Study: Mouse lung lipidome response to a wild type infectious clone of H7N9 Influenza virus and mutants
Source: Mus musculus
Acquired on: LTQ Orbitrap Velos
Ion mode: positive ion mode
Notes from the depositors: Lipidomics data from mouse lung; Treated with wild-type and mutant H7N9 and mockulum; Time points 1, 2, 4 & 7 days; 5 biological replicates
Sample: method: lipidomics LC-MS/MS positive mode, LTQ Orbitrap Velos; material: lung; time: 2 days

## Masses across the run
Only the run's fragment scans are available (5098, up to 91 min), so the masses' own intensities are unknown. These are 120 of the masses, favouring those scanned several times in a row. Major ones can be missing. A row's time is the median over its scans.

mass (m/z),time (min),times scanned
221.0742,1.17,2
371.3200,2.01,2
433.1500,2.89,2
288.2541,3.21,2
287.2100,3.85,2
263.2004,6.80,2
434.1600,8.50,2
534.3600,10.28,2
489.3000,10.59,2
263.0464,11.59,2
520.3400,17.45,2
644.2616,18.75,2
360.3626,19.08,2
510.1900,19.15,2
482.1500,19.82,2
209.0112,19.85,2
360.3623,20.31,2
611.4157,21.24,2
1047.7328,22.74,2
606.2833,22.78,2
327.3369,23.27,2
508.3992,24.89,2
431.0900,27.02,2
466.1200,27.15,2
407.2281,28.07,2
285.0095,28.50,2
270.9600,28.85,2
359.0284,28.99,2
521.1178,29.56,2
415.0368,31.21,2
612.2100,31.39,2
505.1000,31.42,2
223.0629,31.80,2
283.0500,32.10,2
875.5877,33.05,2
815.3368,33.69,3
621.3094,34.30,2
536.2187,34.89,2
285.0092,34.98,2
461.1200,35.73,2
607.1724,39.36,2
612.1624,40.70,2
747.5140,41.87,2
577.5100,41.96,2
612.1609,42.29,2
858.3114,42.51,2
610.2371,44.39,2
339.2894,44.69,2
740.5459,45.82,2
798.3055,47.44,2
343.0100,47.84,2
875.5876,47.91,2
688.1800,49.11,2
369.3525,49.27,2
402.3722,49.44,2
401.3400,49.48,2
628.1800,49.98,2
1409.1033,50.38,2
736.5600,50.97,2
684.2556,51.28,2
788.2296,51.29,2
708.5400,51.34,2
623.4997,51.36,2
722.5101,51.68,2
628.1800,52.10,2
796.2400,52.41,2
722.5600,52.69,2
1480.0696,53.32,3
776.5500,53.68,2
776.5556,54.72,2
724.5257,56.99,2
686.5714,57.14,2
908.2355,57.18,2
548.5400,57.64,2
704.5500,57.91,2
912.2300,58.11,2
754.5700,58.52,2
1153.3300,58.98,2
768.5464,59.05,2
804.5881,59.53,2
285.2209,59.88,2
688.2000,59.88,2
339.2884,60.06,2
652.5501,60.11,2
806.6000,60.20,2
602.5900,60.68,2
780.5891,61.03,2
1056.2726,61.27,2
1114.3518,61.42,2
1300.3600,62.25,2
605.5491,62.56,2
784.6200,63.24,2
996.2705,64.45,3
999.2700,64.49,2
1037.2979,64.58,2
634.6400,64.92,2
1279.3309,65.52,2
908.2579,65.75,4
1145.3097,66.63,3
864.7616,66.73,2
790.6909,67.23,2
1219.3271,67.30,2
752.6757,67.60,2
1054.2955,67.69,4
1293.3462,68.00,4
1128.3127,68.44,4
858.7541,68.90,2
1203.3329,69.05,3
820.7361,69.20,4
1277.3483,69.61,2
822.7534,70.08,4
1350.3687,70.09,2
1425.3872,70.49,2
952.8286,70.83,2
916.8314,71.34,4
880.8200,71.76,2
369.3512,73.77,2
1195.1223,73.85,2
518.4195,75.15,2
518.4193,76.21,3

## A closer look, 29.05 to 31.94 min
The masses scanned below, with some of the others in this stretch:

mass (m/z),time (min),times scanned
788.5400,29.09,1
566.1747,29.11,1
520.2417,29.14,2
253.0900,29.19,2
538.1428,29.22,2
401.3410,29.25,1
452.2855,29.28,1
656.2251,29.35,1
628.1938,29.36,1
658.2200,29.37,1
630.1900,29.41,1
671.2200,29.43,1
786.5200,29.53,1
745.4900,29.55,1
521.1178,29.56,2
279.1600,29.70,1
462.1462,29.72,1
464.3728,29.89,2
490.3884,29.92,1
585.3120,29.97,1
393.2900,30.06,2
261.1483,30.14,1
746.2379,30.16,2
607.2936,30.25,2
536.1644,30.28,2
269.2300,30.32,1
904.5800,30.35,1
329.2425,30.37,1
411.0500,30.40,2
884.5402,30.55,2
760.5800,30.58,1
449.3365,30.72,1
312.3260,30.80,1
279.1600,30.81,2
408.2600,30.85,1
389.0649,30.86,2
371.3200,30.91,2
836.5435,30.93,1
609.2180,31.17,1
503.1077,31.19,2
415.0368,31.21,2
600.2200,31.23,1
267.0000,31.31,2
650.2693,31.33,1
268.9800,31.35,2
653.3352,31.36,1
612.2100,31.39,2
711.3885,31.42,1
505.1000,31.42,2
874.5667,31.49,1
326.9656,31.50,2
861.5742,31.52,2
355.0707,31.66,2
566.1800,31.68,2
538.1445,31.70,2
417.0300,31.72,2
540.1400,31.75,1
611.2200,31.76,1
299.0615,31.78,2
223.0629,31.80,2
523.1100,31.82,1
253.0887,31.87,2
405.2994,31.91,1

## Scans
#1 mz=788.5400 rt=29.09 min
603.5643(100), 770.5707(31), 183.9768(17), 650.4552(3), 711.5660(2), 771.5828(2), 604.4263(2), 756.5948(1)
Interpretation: Tentative composition C42H79NO10P+. (p = 0.72)

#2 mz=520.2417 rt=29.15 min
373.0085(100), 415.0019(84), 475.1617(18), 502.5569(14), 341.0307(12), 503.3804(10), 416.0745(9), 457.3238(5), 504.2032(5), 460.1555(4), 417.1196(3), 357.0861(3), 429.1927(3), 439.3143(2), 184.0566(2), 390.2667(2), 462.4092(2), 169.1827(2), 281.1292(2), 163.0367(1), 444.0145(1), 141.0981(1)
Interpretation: Likely siloxane background ion. This scan alone may not settle the call. (p = 0.93)

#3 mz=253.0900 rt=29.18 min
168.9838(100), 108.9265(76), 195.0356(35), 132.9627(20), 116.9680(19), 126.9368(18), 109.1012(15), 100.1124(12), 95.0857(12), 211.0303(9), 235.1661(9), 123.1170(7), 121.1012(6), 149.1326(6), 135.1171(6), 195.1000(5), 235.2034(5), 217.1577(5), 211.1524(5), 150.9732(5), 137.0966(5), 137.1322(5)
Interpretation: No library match. No formula scored well. By mass alone: 149.1326 C11H17+, 137.0966 C9H13O+, 135.1171 C10H15+, 123.1170 C9H15+, 121.1012 C9H13+, 109.1012 C8H13+, 95.0857 C7H11+.

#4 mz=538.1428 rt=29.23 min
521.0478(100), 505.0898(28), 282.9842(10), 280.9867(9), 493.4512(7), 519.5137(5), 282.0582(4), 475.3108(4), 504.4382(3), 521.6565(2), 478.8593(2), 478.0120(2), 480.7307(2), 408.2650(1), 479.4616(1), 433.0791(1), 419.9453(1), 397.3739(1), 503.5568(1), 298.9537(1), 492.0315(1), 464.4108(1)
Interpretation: Likely siloxane background ion. This scan alone may not settle the call. (p = 0.87)

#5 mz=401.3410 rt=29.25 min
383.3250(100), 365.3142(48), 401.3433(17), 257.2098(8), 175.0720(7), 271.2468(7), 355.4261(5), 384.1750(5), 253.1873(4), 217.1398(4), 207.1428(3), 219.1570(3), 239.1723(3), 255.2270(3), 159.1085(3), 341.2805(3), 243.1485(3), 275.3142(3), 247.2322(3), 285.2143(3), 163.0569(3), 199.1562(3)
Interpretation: Likely formula C27H44O2 ([M+H]+, ion C27H45O2+).

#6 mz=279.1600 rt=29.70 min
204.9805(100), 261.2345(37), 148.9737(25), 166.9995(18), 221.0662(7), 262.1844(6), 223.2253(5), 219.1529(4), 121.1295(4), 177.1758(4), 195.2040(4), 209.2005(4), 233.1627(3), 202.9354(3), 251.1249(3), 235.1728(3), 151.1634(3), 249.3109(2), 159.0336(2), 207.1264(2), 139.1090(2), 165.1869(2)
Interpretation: Tentative composition C16H23O4+. This scan alone may not settle the call. Much of the strong signal is not assigned to this ion.

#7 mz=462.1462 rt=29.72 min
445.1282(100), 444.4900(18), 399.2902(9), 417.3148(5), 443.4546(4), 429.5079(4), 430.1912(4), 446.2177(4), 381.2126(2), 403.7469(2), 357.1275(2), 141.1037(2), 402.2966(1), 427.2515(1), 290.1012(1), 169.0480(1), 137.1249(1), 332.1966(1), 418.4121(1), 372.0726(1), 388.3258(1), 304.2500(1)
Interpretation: Likely siloxane background ion. This scan alone may not settle the call. (p = 0.93)

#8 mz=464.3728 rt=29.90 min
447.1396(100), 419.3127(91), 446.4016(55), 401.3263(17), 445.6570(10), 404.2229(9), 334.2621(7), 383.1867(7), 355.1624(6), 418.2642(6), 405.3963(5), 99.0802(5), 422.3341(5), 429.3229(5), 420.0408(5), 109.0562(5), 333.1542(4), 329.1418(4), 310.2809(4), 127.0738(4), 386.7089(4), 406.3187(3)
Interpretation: The ion is C28H50NO4+. This scan alone may not settle the call. Much of the strong signal is not assigned to this ion.

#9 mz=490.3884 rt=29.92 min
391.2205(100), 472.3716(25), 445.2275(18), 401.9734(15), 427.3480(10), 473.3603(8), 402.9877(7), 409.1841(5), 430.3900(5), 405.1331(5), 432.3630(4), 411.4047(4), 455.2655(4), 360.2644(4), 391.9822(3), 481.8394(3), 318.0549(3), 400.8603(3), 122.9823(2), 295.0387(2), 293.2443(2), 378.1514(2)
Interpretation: Tentative composition C30H52NO4+. Much of the strong signal is not assigned to this ion.

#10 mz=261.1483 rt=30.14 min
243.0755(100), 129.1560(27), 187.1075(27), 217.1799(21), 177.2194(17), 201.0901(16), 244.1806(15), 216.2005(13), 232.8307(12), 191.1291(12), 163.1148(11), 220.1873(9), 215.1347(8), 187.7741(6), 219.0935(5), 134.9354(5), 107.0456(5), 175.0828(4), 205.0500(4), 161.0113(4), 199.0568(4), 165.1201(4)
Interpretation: Tentative composition C16H21O3+. Another ion of the same compound would help confirm this. Much of the strong signal is not assigned to this ion.

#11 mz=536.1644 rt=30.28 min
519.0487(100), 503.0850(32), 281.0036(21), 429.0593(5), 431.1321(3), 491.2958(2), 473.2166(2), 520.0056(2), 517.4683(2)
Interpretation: Likely siloxane background ion. This scan alone may not settle the call. (p = 0.93)

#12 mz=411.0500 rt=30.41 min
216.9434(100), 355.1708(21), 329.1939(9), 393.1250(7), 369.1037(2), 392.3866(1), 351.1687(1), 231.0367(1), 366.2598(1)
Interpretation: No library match. Tentative formulas, best first: C16H15N2O9S+ 0.34.

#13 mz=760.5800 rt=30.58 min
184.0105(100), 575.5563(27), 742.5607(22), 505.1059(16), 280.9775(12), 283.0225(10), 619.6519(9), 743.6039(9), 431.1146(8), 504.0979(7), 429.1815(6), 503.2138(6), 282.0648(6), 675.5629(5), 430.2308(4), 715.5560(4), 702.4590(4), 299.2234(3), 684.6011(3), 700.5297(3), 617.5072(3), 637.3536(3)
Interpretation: Tentative composition C42H83NO8P+. This scan alone may not settle the call.

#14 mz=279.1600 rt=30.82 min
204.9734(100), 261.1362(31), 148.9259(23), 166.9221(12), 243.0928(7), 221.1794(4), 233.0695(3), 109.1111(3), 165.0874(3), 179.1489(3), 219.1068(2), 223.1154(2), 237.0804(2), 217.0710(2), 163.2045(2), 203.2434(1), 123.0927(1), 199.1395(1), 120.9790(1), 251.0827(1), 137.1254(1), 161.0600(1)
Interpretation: The ion is C16H23O4+. This scan alone may not settle the call. Much of the strong signal is not assigned to this ion.

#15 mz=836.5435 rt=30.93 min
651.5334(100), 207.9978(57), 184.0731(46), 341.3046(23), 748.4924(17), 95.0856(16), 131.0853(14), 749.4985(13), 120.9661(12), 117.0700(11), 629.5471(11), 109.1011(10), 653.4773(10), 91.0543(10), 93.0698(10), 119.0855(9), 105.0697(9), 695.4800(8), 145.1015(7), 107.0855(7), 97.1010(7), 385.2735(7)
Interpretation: Tentatively the lipid PS 40:6 (C46H78NO10P, [M+H]+). (p = 0.68).
Fragment ions: 91.0543 C7H7+; 93.0698 C7H9+; 95.0856 C7H11+; 97.1010 C7H13+; 105.0697 C8H9+; 107.0855 C8H11+; 109.1011 C8H13+; 117.0700 C9H9+; 119.0855 C9H11+; 131.0853 C10H11+; 145.1015 C11H13+; 184.0731 C5H15NO4P+; 341.3046 C21H41O3+; 629.5471 C41H73O4+; 695.4800 C43H68O5P+; 748.4924 C42H71NO8P+ loss of C4H8O2

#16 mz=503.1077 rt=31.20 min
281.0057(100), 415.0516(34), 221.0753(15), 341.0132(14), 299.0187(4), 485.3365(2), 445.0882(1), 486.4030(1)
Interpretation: Likely siloxane background ion. This scan alone may not settle the call. (p = 0.93)

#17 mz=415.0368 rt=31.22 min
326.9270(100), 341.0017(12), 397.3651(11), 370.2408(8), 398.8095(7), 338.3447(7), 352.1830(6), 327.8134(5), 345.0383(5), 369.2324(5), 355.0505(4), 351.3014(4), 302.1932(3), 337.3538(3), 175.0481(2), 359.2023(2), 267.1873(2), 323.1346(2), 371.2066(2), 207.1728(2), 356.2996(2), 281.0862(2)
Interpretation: Likely inorganic or metal-containing ion. This scan alone may not settle the call. (p = 0.78)

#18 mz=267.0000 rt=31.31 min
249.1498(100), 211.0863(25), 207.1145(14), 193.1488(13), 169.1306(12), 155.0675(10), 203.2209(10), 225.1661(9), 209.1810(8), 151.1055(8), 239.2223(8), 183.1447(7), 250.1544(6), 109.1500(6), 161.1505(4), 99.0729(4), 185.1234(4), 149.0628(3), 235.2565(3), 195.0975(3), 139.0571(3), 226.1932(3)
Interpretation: Likely inorganic or metal-containing ion. This scan alone may not settle the call. (p = 0.65)

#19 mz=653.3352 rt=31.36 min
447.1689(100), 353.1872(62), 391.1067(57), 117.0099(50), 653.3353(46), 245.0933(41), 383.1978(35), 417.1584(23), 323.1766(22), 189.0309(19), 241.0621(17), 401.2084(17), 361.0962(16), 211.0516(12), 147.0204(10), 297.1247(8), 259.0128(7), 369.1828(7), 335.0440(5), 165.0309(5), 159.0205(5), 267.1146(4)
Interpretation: Tentative composition C34H55O8P2+. (p = 0.57).
Fragment ions: 147.0204 C5H8O3P+; 159.0205 C6H8O3P+; 165.0309 C5H10O4P+; 189.0309 C7H10O4P+; 211.0516 C10H12O3P+; 241.0621 C11H14O4P+; 245.0933 C11H18O4P+; 259.0128 C6H13O7P2+; 267.1146 C14H20O3P+; 297.1247 C15H22O4P+; 323.1766 C18H28O3P+; 335.0440 C12H17O7P2+; 353.1872 C19H30O4P+; 361.0962 C15H23O6P2+; 369.1828 C19H30O5P+; 383.1978 C20H32O5P+; 391.1067 C16H25O7P2+; 417.1584 C19H31O6P2+; 447.1689 C20H33O7P2+; 653.3353 precursor

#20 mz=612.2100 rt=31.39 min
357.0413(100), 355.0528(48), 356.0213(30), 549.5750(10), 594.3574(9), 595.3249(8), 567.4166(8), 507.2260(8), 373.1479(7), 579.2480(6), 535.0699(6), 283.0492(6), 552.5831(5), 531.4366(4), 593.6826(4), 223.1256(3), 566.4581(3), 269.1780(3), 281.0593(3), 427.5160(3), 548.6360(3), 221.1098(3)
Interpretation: Likely siloxane background ion. This scan alone may not settle the call. (p = 0.93)

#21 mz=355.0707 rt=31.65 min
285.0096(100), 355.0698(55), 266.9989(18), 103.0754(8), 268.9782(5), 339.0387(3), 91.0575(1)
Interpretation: Likely siloxane background ion. (p = 0.95)

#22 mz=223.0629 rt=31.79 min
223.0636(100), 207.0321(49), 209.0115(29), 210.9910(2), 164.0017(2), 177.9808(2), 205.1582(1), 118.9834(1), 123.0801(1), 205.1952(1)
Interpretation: Likely siloxane background ion. (p = 0.95)

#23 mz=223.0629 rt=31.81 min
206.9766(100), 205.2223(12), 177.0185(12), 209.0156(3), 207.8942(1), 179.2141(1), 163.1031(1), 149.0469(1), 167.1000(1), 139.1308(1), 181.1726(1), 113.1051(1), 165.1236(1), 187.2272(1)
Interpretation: Likely siloxane background ion. This scan alone may not settle the call. (p = 0.93)

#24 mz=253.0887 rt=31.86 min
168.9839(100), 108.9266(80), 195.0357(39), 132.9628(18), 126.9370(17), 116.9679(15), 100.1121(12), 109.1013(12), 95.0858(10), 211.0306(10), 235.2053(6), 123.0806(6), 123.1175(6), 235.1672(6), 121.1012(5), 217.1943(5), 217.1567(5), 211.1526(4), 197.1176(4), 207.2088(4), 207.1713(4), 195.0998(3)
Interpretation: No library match. No formula scored well. By mass alone: 123.1175 C9H15+, 123.0806 C8H11O+, 121.1012 C9H13+, 109.1013 C8H13+, 95.0858 C7H11+.

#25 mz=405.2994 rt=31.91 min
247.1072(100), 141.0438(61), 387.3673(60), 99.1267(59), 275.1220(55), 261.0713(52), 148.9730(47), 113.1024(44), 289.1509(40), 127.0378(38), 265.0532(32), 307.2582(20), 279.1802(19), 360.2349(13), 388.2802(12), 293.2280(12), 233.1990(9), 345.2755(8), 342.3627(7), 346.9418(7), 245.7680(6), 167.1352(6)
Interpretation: Tentative composition C25H41O4+. This scan alone may not settle the call. Much of the strong signal is not assigned to this ion.

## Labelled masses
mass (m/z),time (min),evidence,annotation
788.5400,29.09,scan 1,tentatively C42H79NO10P+
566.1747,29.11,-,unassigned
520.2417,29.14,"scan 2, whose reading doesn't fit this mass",unassigned
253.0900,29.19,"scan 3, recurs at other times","unassigned (perhaps background, or a peak's tail)"
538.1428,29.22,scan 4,probably a siloxane background ion
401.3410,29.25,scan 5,probably C27H44O2 [M+H]+
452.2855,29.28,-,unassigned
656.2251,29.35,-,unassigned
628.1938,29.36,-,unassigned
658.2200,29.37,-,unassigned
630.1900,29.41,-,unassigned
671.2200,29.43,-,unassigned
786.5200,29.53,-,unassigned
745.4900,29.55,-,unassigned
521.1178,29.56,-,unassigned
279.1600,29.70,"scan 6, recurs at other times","tentatively C16H23O4+ (the spectrum may be mixed) (perhaps background, or a peak's tail)"
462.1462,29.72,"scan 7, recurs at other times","probably a siloxane background ion (perhaps background, or a peak's tail)"
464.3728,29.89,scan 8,probably C28H50NO4+ (the spectrum may be mixed)
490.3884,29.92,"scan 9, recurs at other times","tentatively C30H52NO4+ (the spectrum may be mixed) (perhaps background, or a peak's tail)"
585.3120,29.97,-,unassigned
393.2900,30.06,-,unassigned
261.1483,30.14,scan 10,tentatively C16H21O3+ (the spectrum may be mixed)
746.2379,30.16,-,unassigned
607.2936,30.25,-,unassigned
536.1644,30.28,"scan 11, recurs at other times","probably a siloxane background ion (perhaps background, or a peak's tail)"
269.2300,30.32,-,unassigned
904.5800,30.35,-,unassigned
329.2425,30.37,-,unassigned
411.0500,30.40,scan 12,unassigned
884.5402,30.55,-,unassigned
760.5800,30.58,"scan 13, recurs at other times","tentatively C42H83NO8P+ (perhaps background, or a peak's tail)"
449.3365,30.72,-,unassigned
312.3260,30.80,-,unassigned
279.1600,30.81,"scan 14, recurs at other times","probably C16H23O4+ (the spectrum may be mixed) (perhaps background, or a peak's tail)"
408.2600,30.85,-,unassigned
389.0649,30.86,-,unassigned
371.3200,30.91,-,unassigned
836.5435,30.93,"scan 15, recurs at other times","tentatively PS 40:6, C46H78NO10P [M+H]+ (perhaps background, or a peak's tail)"
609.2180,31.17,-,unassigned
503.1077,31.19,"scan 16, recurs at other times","probably a siloxane background ion (perhaps background, or a peak's tail)"
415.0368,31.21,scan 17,probably an inorganic or metal-containing ion
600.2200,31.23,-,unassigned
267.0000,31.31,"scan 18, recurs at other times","probably an inorganic or metal-containing ion (perhaps background, or a peak's tail)"
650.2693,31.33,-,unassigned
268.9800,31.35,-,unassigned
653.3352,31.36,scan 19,tentatively C34H55O8P2+
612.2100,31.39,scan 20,probably a siloxane background ion
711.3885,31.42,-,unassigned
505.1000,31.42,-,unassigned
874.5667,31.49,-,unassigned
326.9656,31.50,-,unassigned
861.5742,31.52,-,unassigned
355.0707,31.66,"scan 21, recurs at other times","probably a siloxane background ion (perhaps background, or a peak's tail)"
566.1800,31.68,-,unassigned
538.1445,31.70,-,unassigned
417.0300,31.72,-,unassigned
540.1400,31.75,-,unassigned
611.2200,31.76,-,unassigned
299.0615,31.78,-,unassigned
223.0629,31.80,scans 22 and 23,probably a siloxane background ion
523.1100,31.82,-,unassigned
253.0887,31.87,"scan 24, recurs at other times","unassigned (perhaps background, or a peak's tail)"
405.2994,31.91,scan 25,tentatively C25H41O4+ (the spectrum may be mixed)